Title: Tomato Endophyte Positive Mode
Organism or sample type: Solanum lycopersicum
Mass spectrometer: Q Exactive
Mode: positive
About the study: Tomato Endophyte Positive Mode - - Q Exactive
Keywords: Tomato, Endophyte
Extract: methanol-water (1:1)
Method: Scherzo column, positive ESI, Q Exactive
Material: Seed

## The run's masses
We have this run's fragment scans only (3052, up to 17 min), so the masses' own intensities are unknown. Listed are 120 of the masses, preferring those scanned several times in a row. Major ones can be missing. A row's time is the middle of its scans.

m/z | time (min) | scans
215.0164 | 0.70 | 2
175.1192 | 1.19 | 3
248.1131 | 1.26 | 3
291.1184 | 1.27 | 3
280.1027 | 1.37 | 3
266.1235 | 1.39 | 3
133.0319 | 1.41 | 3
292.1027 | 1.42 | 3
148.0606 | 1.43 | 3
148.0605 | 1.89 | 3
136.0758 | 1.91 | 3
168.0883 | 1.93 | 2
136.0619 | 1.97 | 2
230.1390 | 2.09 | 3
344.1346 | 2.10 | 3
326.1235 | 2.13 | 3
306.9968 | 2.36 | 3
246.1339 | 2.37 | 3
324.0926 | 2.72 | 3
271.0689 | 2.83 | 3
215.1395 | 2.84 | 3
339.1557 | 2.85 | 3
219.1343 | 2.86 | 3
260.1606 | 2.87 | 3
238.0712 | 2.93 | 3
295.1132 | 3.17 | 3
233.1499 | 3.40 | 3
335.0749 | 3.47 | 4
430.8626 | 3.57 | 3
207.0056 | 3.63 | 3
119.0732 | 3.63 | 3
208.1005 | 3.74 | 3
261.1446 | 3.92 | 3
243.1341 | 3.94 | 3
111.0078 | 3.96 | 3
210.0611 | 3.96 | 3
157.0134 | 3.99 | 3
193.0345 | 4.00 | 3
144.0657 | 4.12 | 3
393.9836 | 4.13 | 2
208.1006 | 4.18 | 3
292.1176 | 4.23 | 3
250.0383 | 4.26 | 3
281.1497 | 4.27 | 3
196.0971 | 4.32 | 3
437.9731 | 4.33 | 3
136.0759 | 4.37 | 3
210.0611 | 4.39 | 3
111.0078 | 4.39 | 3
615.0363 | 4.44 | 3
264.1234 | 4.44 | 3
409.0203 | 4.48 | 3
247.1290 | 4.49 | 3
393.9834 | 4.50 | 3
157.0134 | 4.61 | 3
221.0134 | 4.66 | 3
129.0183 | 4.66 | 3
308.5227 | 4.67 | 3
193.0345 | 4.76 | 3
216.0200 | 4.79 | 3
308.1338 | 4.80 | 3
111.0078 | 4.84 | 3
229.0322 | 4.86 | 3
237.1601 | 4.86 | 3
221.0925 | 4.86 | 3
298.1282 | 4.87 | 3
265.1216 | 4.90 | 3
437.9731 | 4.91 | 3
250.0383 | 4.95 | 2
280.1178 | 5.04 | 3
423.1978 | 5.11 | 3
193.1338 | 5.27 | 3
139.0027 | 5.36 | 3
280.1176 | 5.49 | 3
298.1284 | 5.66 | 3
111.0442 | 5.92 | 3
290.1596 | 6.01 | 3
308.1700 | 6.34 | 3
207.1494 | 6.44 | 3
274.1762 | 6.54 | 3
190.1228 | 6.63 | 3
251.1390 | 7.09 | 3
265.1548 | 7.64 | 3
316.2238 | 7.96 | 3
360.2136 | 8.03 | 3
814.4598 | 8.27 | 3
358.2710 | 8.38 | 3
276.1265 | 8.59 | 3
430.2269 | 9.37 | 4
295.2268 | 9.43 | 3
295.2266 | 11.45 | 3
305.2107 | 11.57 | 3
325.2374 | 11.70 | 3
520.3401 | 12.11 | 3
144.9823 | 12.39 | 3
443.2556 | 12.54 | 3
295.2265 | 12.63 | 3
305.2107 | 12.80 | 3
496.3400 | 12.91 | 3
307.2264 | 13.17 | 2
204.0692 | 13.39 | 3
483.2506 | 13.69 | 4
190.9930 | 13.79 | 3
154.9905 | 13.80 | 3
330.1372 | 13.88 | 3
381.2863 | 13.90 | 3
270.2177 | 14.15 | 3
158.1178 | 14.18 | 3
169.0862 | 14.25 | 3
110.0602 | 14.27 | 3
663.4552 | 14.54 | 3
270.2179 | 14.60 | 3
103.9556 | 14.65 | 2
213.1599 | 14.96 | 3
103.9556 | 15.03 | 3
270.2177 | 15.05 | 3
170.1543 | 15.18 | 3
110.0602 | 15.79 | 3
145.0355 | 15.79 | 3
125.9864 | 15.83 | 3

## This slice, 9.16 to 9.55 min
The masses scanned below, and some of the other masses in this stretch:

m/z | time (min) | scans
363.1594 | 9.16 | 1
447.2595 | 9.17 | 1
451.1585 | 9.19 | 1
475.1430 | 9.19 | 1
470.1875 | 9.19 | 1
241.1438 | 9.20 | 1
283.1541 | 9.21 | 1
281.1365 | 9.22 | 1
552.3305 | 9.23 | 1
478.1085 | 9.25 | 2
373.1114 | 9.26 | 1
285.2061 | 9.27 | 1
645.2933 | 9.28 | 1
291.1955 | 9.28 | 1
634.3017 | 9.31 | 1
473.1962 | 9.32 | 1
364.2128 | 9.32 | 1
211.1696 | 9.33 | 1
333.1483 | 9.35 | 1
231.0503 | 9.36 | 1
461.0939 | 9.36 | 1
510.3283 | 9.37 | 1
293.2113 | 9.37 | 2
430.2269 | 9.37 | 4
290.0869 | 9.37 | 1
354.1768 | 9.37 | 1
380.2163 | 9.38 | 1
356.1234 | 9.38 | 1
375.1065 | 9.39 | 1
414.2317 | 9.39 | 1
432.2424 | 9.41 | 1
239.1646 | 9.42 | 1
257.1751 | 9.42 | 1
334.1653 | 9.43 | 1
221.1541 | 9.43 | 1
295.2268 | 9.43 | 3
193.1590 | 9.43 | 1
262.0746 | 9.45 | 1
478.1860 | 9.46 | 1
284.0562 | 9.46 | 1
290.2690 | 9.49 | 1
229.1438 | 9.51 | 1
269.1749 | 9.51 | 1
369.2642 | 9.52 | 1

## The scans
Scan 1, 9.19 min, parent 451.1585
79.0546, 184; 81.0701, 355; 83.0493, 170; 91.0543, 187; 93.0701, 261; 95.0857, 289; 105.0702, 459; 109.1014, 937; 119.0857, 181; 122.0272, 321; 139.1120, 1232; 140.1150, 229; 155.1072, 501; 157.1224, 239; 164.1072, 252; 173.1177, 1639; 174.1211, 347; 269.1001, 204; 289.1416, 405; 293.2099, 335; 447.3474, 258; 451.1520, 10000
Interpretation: Fragments with one fitting formula: 173.1177 C9H17O3+, 164.1072 C10H14NO+, 157.1224 C9H17O2+, 155.1072 C9H15O2+, 139.1120 C9H15O+, 119.0857 C9H11+, 109.1014 C8H13+, 105.0702 C8H9+, 95.0857 C7H11+, 93.0701 C7H9+, 91.0543 C7H7+, 83.0493 C5H7O+, 81.0701 C6H9+, 79.0546 C6H7+.

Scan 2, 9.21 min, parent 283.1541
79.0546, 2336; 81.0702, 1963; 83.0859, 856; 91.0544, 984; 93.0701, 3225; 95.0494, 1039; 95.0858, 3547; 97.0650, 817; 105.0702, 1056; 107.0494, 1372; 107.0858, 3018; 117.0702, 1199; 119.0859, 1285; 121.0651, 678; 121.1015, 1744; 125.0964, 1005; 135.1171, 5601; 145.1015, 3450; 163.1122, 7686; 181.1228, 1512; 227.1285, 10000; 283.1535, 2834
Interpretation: Ion C15H23O5+, likely [M+H]+ of C15H22O5; structure open. Confidence 0.81.
Peak assignments: 283.1535: precursor; 227.1285: C12H19O4+ (loss of C3H4O); 181.1228: C11H17O2+; 163.1122: C11H15O+; 145.1015: C11H13+; 135.1171: C10H15+; 125.0964: C8H13O+; 121.1015: C9H13+; 121.0651: C8H9O+; 119.0859: C9H11+; 117.0702: C9H9+; 107.0858: C8H11+; 107.0494: C7H7O+; 105.0702: C8H9+; 97.0650: C6H9O+; 95.0858: C7H11+; 95.0494: C6H7O+; 93.0701: C7H9+; 91.0544: C7H7+; 83.0859: C6H11+; 81.0702: C6H9+; 79.0546: C6H7+

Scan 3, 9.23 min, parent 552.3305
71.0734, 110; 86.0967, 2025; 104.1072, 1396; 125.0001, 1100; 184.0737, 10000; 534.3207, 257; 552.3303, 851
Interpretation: A weak lead: LPC 18:2;O2, C26H50NO9P, [M+H]+. Confidence 0.91.
Peak assignments: 552.3303: precursor; 184.0737: C5H15NO4P+; 125.0001: C2H6O4P+; 104.1072: C5H14NO+; 86.0967: C5H12N+

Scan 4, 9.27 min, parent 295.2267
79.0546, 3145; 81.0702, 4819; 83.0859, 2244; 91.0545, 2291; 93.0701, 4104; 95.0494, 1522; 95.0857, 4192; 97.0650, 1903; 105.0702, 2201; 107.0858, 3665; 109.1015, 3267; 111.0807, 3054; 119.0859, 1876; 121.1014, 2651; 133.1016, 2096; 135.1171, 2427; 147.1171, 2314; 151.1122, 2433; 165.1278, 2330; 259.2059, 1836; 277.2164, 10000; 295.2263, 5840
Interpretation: The ion is C18H31O3+. Confidence 1.00.
Peak assignments: 295.2263: precursor; 277.2164: C18H29O2+ (loss of H2O); 259.2059: C18H27O+ (loss of 2 H2O); 165.1278: C11H17O+; 151.1122: C10H15O+; 147.1171: C11H15+; 135.1171: C10H15+; 133.1016: C10H13+; 121.1014: C9H13+; 119.0859: C9H11+; 111.0807: C7H11O+; 109.1015: C8H13+; 107.0858: C8H11+; 105.0702: C8H9+; 97.0650: C6H9O+; 95.0857: C7H11+; 95.0494: C6H7O+; 93.0701: C7H9+; 91.0545: C7H7+; 83.0859: C6H11+; 81.0702: C6H9+; 79.0546: C6H7+

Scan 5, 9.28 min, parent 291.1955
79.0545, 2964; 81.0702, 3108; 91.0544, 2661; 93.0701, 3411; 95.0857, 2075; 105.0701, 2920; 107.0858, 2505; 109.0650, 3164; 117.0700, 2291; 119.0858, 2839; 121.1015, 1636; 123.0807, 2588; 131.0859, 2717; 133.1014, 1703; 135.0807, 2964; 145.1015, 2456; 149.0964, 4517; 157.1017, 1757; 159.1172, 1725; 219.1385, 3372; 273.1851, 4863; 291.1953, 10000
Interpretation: The ion is C18H27O3+. Confidence 1.00.
Peak assignments: 291.1953: precursor; 273.1851: C18H25O2+ (loss of H2O); 219.1385: C14H19O2+ (loss of C4H8O); 159.1172: C12H15+; 157.1017: C12H13+; 149.0964: C10H13O+; 145.1015: C11H13+; 135.0807: C9H11O+; 133.1014: C10H13+; 131.0859: C10H11+; 123.0807: C8H11O+; 121.1015: C9H13+; 119.0858: C9H11+; 117.0700: C9H9+; 109.0650: C7H9O+; 107.0858: C8H11+; 105.0701: C8H9+; 95.0857: C7H11+; 93.0701: C7H9+; 91.0544: C7H7+; 81.0702: C6H9+; 79.0545: C6H7+

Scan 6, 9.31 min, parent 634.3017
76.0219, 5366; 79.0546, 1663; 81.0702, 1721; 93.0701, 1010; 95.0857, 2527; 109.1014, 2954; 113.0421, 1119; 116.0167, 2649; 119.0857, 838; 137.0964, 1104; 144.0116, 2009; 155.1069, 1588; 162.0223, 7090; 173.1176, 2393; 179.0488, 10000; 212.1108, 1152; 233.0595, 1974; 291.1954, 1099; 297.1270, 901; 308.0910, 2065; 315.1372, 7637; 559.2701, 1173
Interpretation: Best ion formula, uncertain: C28H48N3O11S+. Confidence 0.74. Likely class: Carboxylic acids and derivatives.
Peak assignments: 559.2701: C26H43N2O9S+ (loss of C2H5NO2); 291.1954: C18H27O3+; 212.1108: C11H18NOS+; 173.1176: C9H17O3+; 162.0223: C5H8NO3S+; 155.1069: C9H15O2+; 144.0116: C5H6NO2S+; 137.0964: C9H13O+; 119.0857: C9H11+; 116.0167: C4H6NOS+; 113.0421: C6H9S+; 109.1014: C8H13+; 95.0857: C7H11+; 93.0701: C7H9+; 81.0702: C6H9+; 79.0546: C6H7+; 76.0219: C2H6NS+

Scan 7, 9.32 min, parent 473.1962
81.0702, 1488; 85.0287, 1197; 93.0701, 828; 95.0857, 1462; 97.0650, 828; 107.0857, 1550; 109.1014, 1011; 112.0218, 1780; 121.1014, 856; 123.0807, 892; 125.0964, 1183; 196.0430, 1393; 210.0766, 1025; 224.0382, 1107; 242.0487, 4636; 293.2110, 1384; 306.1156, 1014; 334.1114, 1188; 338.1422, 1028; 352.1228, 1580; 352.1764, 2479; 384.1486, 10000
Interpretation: Fragments with one fitting formula: 125.0964 C8H13O+, 123.0807 C8H11O+, 121.1014 C9H13+, 109.1014 C8H13+, 107.0857 C8H11+, 97.0650 C6H9O+, 95.0857 C7H11+, 93.0701 C7H9+, 85.0287 C4H5O2+, 81.0702 C6H9+. Tentative formulas, best first: C21H33N2O8S+ 0.13.

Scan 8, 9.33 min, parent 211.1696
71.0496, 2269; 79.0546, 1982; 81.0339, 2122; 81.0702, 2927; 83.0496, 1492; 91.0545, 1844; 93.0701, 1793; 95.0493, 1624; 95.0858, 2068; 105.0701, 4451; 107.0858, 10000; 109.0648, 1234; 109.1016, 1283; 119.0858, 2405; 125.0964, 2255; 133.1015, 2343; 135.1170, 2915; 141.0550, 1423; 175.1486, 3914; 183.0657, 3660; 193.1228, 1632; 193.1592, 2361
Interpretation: Ion C13H23O2+, likely [M+H]+ of C13H22O2; structure open. Confidence 0.88.
Peak assignments: 193.1592: C13H21O+ (loss of H2O); 175.1486: C13H19+ (loss of 2 H2O); 135.1170: C10H15+ (loss of C3H8O2); 133.1015: C10H13+; 125.0964: C8H13O+ (loss of C5H10O); 109.1016: C8H13+; 109.0648: C7H9O+; 107.0858: C8H11+; 105.0701: C8H9+; 95.0858: C7H11+; 95.0493: C6H7O+; 93.0701: C7H9+; 91.0545: C7H7+; 83.0496: C5H7O+; 81.0702: C6H9+; 81.0339: C5H5O+; 79.0546: C6H7+; 71.0496: C4H7O+
Ranked candidates for C13H22O2 [M+H]+: CC(=O)CCC=C(C)CCC(=O)C(C)C (in silico), p=0.09; C=C1CCC(O)C(C)(C)C1CCC(C)=O, p=0.07; 4-(4-hydroxy-2,6,6-trimethylcyclohexen-1-yl)butan-2-one, CC(=O)CCC1=C(C)CC(O)CC1(C)C, p=0.04; not listed, p=0.80

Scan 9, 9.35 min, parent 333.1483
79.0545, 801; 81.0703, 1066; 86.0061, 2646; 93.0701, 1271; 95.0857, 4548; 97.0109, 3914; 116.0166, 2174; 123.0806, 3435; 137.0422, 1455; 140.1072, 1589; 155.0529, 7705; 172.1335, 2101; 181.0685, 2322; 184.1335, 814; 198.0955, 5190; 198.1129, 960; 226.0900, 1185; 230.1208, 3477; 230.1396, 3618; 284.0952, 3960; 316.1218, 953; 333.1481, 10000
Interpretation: Ion C14H25N2O5S+, likely [M+H]+ of C14H24N2O5S; structure open. Confidence 0.90. Likely class: Carboxylic acids and derivatives.
Peak assignments: 333.1481: precursor; 316.1218: C14H22NO5S+ (loss of NH3); 284.0952: C13H18NO4S+; 230.1396: C11H20NO4+; 230.1208: C11H20NO2S+; 226.0900: C11H16NO2S+; 198.1129: C10H16NO3+; 198.0955: C10H16NOS+; 184.1335: C10H18NO2+; 181.0685: C10H13OS+; 172.1335: C9H18NO2+; 155.0529: C8H11OS+; 140.1072: C8H14NO+; 137.0422: C8H9S+; 123.0806: C8H11O+; 116.0166: C4H6NOS+; 97.0109: C5H5S+; 95.0857: C7H11+; 93.0701: C7H9+; 86.0061: C3H4NS+; 81.0703: C6H9+; 79.0545: C6H7+
Ranked candidates for C14H24N2O5S [M+H]+: COC(=O)CCCCCCC1NC(C(=O)NCC(=O)O)CS1 (in silico), p=0.13; not listed, p=0.87

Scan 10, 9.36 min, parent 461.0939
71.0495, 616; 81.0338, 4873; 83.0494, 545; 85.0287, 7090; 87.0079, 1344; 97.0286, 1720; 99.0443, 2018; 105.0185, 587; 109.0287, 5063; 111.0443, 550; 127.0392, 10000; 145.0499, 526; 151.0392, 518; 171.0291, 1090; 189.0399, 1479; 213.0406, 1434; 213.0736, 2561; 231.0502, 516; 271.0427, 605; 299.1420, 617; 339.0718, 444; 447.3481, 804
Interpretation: Best ion formula, uncertain: C18H21O14+. Confidence 0.75.
Peak assignments: 339.0718: C15H15O9+; 231.0502: C9H11O7+; 213.0406: C9H9O6+; 189.0399: C7H9O6+; 171.0291: C7H7O5+; 151.0392: C8H7O3+; 145.0499: C6H9O4+; 127.0392: C6H7O3+; 111.0443: C6H7O2+; 109.0287: C6H5O2+; 105.0185: C3H5O4+; 99.0443: C5H7O2+; 97.0286: C5H5O2+; 87.0079: C3H3O3+; 85.0287: C4H5O2+; 83.0494: C5H7O+; 81.0338: C5H5O+; 71.0495: C4H7O+

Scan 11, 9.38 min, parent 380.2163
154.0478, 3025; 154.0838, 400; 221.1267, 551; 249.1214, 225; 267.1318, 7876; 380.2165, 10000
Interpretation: Ion C17H31N3NaO5+, likely [M+Na]+ of C17H31N3O5; structure open. Confidence 0.82.
Peak assignments: 380.2165: precursor; 267.1318: C11H20N2NaO4+; 221.1267: C10H18N2NaO2+; 154.0838: C6H13NNaO2+; 154.0478: C5H9NNaO3+

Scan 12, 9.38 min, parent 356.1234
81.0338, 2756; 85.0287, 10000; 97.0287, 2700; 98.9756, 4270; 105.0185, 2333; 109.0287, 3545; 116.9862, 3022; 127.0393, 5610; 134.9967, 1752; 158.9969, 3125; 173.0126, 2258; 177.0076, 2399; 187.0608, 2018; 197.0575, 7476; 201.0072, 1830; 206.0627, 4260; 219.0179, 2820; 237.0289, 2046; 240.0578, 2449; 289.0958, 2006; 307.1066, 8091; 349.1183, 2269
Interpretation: Fragments with one fitting formula: 127.0393 C6H7O3+, 109.0287 C6H5O2+, 105.0185 C3H5O4+, 97.0287 C5H5O2+, 85.0287 C4H5O2+, 81.0338 C5H5O+.

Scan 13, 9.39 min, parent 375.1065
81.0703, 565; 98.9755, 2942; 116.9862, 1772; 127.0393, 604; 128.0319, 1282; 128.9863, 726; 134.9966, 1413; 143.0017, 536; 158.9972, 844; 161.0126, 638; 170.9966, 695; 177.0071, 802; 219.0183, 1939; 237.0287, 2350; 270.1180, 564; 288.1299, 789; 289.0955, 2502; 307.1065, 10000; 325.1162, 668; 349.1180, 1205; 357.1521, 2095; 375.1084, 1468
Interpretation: Fragments with one fitting formula: 127.0393 C6H7O3+, 81.0703 C6H9+.

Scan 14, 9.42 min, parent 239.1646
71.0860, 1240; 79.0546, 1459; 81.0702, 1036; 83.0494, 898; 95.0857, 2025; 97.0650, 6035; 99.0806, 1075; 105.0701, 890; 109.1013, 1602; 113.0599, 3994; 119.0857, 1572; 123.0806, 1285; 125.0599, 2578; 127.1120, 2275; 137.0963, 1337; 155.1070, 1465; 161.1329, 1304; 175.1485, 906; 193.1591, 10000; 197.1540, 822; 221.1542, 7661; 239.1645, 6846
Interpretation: The ion is C14H23O3+. Confidence 1.00.
Peak assignments: 239.1645: precursor; 221.1542: C14H21O2+ (loss of H2O); 197.1540: C12H21O2+ (loss of C2H2O); 193.1591: C13H21O+ (loss of CH2O2); 175.1485: C13H19+ (loss of CH2O2 + H2O); 161.1329: C12H17+ (loss of C2H6O3); 155.1070: C9H15O2+ (loss of C5H8O); 137.0963: C9H13O+; 127.1120: C8H15O+; 125.0599: C7H9O2+; 123.0806: C8H11O+; 119.0857: C9H11+; 113.0599: C6H9O2+; 109.1013: C8H13+; 105.0701: C8H9+; 99.0806: C6H11O+; 97.0650: C6H9O+; 95.0857: C7H11+; 83.0494: C5H7O+; 81.0702: C6H9+; 79.0546: C6H7+; 71.0860: C5H11+

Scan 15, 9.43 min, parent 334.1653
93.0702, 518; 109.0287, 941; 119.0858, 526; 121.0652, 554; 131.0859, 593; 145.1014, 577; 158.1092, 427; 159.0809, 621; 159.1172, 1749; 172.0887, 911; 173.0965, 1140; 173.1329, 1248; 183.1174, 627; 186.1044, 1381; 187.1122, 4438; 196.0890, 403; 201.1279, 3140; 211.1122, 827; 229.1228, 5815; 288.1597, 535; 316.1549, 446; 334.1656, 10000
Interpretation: The ion is C18H24NO5+. Confidence 1.00. Likely class: Prenol lipids.
Peak assignments: 334.1656: precursor; 316.1549: C18H22NO4+ (loss of H2O); 288.1597: C17H22NO3+ (loss of CH2O2); 229.1228: C15H17O2+; 211.1122: C15H15O+; 201.1279: C14H17O+; 187.1122: C13H15O+; 186.1044: C13H14O+•; 183.1174: C14H15+; 173.1329: C13H17+; 173.0965: C12H13O+; 172.0887: C12H12O+•; 159.1172: C12H15+; 159.0809: C11H11O+; 145.1014: C11H13+; 131.0859: C10H11+; 121.0652: C8H9O+; 119.0858: C9H11+; 109.0287: C6H5O2+; 93.0702: C7H9+

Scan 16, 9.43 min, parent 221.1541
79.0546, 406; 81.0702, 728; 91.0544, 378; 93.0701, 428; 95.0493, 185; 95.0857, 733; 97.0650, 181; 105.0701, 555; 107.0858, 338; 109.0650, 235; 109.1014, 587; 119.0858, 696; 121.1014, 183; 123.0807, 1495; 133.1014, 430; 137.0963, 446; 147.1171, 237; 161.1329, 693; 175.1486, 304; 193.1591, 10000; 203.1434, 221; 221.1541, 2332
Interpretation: The ion is C14H21O2+. Confidence 1.00.
Peak assignments: 221.1541: precursor; 193.1591: C13H21O+ (loss of CO); 161.1329: C12H17+ (loss of C2H4O2); 137.0963: C9H13O+ (loss of C5H8O); 133.1014: C10H13+ (loss of C4H8O2); 123.0807: C8H11O+ (loss of C6H10O); 119.0858: C9H11+; 109.1014: C8H13+; 105.0701: C8H9+; 95.0857: C7H11+; 93.0701: C7H9+; 81.0702: C6H9+; 79.0546: C6H7+

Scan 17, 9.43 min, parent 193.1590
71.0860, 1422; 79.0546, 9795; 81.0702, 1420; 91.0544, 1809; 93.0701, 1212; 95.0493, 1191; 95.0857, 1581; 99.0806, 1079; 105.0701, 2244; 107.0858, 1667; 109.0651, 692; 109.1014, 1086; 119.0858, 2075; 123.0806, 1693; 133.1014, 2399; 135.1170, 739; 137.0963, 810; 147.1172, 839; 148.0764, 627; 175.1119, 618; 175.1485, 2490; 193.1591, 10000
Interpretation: The ion is C13H21O+. Confidence 1.00.
Peak assignments: 193.1591: precursor; 175.1485: C13H19+ (loss of H2O); 147.1172: C11H15+ (loss of C2H6O); 137.0963: C9H13O+ (loss of C4H8); 135.1170: C10H15+ (loss of C3H6O); 133.1014: C10H13+ (loss of C3H8O); 123.0806: C8H11O+ (loss of C5H10); 119.0858: C9H11+ (loss of C4H10O); 109.1014: C8H13+ (loss of C5H8O); 109.0651: C7H9O+ (loss of C6H12); 107.0858: C8H11+ (loss of C5H10O); 105.0701: C8H9+ (loss of C5H12O); 99.0806: C6H11O+ (loss of C7H10); 95.0857: C7H11+ (loss of C6H10O); 95.0493: C6H7O+ (loss of C7H14); 93.0701: C7H9+; 91.0544: C7H7+; 81.0702: C6H9+; 79.0546: C6H7+; 71.0860: C5H11+

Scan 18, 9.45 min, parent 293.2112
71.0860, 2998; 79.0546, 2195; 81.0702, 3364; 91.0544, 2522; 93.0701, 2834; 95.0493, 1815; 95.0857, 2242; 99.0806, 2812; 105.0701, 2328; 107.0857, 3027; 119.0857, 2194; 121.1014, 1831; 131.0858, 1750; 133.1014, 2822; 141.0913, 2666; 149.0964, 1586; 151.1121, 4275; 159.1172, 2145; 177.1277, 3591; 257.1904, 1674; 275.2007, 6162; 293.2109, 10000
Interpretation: The ion is C18H29O3+. Confidence 1.00.
Peak assignments: 293.2109: precursor; 275.2007: C18H27O2+ (loss of H2O); 257.1904: C18H25O+ (loss of 2 H2O); 177.1277: C12H17O+; 159.1172: C12H15+; 151.1121: C10H15O+; 149.0964: C10H13O+; 141.0913: C8H13O2+; 133.1014: C10H13+; 131.0858: C10H11+; 121.1014: C9H13+; 119.0857: C9H11+; 107.0857: C8H11+; 105.0701: C8H9+; 99.0806: C6H11O+; 95.0857: C7H11+; 95.0493: C6H7O+; 93.0701: C7H9+; 91.0544: C7H7+; 81.0702: C6H9+; 79.0546: C6H7+; 71.0860: C5H11+

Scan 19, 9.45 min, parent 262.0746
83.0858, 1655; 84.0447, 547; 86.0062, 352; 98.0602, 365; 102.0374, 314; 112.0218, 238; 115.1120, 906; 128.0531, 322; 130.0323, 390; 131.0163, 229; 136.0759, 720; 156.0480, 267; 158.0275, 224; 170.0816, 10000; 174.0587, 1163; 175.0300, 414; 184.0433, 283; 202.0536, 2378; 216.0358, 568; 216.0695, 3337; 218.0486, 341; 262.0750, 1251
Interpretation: The ion is C10H16NO5S+. Confidence 0.97. Likely class: Carboxylic acids and derivatives.
Peak assignments: 262.0750: precursor; 216.0695: C9H14NO3S+ (loss of CH2O2); 202.0536: C8H12NO3S+ (loss of C2H4O2); 174.0587: C7H12NO2S+ (loss of C3H4O3); 170.0816: C8H12NO3+ (loss of C2H4O2S); 136.0759: C8H10NO+; 115.1120: C7H15O+; 84.0447: C4H6NO+; 83.0858: C6H11+
Ranked candidates for C10H17NO6S [M+H-H2O]+: O=C(O)CCCC(NC(CCS)C(=O)O)C(=O)O, p=0.06; CSCCC(NC(CCC(=O)O)C(=O)O)C(=O)O, p=0.04; not listed, p=0.90

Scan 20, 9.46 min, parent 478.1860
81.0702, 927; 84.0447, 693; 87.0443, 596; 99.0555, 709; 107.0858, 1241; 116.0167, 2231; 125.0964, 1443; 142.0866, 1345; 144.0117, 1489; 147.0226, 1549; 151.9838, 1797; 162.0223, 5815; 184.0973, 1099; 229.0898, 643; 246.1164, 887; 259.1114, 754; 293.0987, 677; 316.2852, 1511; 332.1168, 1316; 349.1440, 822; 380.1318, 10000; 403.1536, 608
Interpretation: Ion C19H32N3O9S+, likely [M+H]+ of C19H31N3O9S; structure open. Confidence 0.97. Likely class: Carboxylic acids and derivatives.
Peak assignments: 403.1536: C17H27N2O7S+ (loss of C2H5NO2); 349.1440: C14H25N2O6S+; 332.1168: C14H22NO6S+; 293.0987: C10H17N2O8+; 246.1164: C11H20NO3S+; 229.0898: C11H17O3S+; 184.0973: C9H14NO3+; 162.0223: C5H8NO3S+; 151.9838: C2H2NO7+; 144.0117: C5H6NO2S+; 142.0866: C7H12NO2+; 125.0964: C8H13O+; 116.0167: C4H6NOS+; 107.0858: C8H11+; 99.0555: C4H7N2O+; 87.0443: C4H7O2+; 84.0447: C4H6NO+; 81.0702: C6H9+
Ranked candidates for C19H31N3O9S [M+H]+: NC(CCC(=O)NC(CSC1CC(=O)OC1CCCCCO)C(=O)NCC(=O)O)C(=O)O (in silico), p=0.12; not listed, p=0.88

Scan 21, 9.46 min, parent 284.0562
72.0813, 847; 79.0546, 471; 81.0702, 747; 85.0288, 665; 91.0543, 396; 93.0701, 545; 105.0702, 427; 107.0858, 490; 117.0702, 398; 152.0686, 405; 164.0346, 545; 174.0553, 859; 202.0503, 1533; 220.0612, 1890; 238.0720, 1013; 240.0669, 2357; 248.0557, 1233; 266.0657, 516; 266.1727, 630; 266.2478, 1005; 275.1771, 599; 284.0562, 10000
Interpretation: The ion is C10H15NNaO5S+. Confidence 0.95. Likely class: Carboxylic acids and derivatives. This ion alone may not settle the call.
Peak assignments: 284.0562: precursor; 240.0669: C9H15NNaO3S+ (loss of CO2); 202.0503: C6H13NNaO3S+ (loss of C4H2O2); 164.0346: C8H6NO3+; 152.0686: C6H11NNaO2+; 117.0702: C9H9+; 107.0858: C8H11+; 105.0702: C8H9+; 93.0701: C7H9+; 91.0543: C7H7+; 85.0288: C4H5O2+; 81.0702: C6H9+; 79.0546: C6H7+; 72.0813: C4H10N+

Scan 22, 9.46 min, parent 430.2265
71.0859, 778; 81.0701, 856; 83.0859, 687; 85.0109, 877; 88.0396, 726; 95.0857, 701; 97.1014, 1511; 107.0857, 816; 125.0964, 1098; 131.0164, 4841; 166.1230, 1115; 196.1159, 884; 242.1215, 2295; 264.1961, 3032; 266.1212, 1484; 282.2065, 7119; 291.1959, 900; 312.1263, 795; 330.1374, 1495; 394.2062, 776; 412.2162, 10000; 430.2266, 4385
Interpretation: Ion C21H36NO6S+, likely [M+H]+ of C21H35NO6S; structure open. Confidence 0.76.
Peak assignments: 430.2266: precursor; 412.2162: C21H34NO5S+ (loss of H2O); 394.2062: C21H32NO4S+ (loss of 2 H2O); 330.1374: C15H24NO5S+; 312.1263: C15H22NO4S+; 291.1959: C18H27O3+; 282.2065: C16H28NO3+; 266.1212: C14H20NO2S+; 264.1961: C16H26NO2+; 242.1215: C12H20NO2S+; 196.1159: C11H18NS+; 166.1230: C10H16NO+; 131.0164: C5H7O2S+; 125.0964: C8H13O+; 107.0857: C8H11+; 97.1014: C7H13+; 95.0857: C7H11+; 88.0396: C3H6NO2+; 85.0109: C4H5S+; 83.0859: C6H11+; 81.0701: C6H9+; 71.0859: C5H11+

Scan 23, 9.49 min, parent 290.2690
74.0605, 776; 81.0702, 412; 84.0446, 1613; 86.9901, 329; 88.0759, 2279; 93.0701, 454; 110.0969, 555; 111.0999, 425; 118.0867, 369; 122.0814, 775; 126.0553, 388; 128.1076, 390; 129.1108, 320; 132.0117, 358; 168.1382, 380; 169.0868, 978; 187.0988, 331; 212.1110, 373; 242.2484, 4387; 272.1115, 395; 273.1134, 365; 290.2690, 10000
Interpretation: Best ion formula, uncertain: C16H36NO3+. Confidence 0.84.
Peak assignments: 290.2690: precursor; 242.2484: C15H32NO+ (loss of CH4O2); 128.1076: C7H14NO+; 122.0814: C4H12NO3+; 118.0867: C5H12NO2+; 110.0969: C7H12N+; 93.0701: C7H9+; 88.0759: C4H10NO+; 84.0446: C4H6NO+; 81.0702: C6H9+; 74.0605: C3H8NO+

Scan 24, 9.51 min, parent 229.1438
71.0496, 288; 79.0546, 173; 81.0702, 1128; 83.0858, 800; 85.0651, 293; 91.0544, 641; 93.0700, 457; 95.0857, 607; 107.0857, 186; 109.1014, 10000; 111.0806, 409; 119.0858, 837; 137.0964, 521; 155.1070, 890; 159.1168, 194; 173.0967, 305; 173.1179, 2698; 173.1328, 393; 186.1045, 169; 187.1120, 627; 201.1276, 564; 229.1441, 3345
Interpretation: Ion C12H21O4+, likely [M+H]+ of C12H20O4; structure open. Confidence 0.91.
Peak assignments: 229.1441: precursor; 173.1179: C9H17O3+ (loss of C3H4O); 155.1070: C9H15O2+ (loss of C3H6O2); 137.0964: C9H13O+ (loss of C3H8O3); 119.0858: C9H11+; 111.0806: C7H11O+; 109.1014: C8H13+; 95.0857: C7H11+; 93.0700: C7H9+; 91.0544: C7H7+; 83.0858: C6H11+; 81.0702: C6H9+

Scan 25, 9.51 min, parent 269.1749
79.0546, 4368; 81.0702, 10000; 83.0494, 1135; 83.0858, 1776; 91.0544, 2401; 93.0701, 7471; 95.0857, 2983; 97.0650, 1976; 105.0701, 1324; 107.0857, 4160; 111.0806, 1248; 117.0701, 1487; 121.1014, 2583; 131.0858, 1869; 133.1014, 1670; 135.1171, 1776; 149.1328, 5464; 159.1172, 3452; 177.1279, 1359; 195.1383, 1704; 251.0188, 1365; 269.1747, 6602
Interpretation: The ion is C15H25O4+. Confidence 1.00.
Peak assignments: 269.1747: precursor; 195.1383: C12H19O2+ (loss of C3H6O2); 177.1279: C12H17O+ (loss of C3H8O3); 159.1172: C12H15+; 149.1328: C11H17+; 135.1171: C10H15+; 133.1014: C10H13+; 131.0858: C10H11+; 121.1014: C9H13+; 117.0701: C9H9+; 111.0806: C7H11O+; 107.0857: C8H11+; 105.0701: C8H9+; 97.0650: C6H9O+; 95.0857: C7H11+; 93.0701: C7H9+; 91.0544: C7H7+; 83.0858: C6H11+; 83.0494: C5H7O+; 81.0702: C6H9+; 79.0546: C6H7+

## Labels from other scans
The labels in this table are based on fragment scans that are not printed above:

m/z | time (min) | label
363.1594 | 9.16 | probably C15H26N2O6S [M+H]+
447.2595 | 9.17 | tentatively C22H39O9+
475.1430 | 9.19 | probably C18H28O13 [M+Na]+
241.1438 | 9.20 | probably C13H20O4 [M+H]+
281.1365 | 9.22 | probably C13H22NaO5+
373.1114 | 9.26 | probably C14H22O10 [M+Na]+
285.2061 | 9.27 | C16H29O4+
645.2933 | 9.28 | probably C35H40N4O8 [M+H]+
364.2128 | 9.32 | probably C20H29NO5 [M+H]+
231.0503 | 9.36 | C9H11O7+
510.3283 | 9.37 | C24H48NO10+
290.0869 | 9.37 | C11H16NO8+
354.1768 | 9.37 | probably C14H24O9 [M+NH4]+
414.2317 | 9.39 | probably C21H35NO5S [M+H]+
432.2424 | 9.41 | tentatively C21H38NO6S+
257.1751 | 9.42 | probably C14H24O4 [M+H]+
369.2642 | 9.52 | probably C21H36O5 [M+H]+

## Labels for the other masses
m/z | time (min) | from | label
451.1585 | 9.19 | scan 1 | unlabelled
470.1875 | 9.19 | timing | probably [M+NH4]+ of the molecule that gives 475.1430 (C18H28O13)
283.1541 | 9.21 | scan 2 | probably C15H22O5 [M+H]+
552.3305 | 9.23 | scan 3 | tentatively LPC 18:2;O2, C26H50NO9P [M+H]+
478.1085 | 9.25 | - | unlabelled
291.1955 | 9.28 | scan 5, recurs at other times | C18H27O3+ (perhaps background, or a peak's tail)
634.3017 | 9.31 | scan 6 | tentatively C28H48N3O11S+
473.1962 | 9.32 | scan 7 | unlabelled
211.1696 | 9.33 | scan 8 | probably C13H22O2 [M+H]+
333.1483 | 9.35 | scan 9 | probably C14H24N2O5S [M+H]+
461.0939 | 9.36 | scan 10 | tentatively C18H21O14+
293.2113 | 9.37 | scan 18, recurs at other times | C18H29O3+ (perhaps background, or a peak's tail)
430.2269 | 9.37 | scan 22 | probably C21H35NO6S [M+H]+
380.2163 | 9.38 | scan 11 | probably C17H31N3O5 [M+Na]+
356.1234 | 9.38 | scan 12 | unlabelled
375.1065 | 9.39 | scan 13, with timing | probably [M+K]+ of the molecule that gives 354.1768 (C14H24O9)
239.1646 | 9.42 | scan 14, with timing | probably [M+H-H2O]+ of the molecule that gives 257.1751 (C14H24O4)
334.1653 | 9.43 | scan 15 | C18H24NO5+
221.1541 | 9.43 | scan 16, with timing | probably [M+H-2H2O]+ of the molecule that gives 257.1751 (C14H24O4)
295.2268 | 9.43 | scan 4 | C18H31O3+
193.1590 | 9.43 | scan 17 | C13H21O+
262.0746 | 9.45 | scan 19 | C10H16NO5S+
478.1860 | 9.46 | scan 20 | probably C19H31N3O9S [M+H]+
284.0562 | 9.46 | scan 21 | probably C10H15NNaO5S+
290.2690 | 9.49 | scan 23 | tentatively C16H36NO3+
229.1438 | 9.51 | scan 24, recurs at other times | probably C12H20O4 [M+H]+ (perhaps background, or a peak's tail)
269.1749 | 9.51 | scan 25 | C15H25O4+

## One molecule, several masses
- At 9.19 min, 2 masses probably come from one molecule, C18H28O13: 475.1430 [M+Na]+ and 470.1875 [M+NH4]+.
- At 9.37 min, 2 masses probably come from one molecule, C14H24O9: 354.1768 [M+NH4]+ and 375.1065 [M+K]+.
- At 9.42 min, 3 masses probably come from one molecule, C14H24O4: 257.1751 [M+H]+, 239.1646 [M+H-H2O]+ and 221.1541 [M+H-2H2O]+.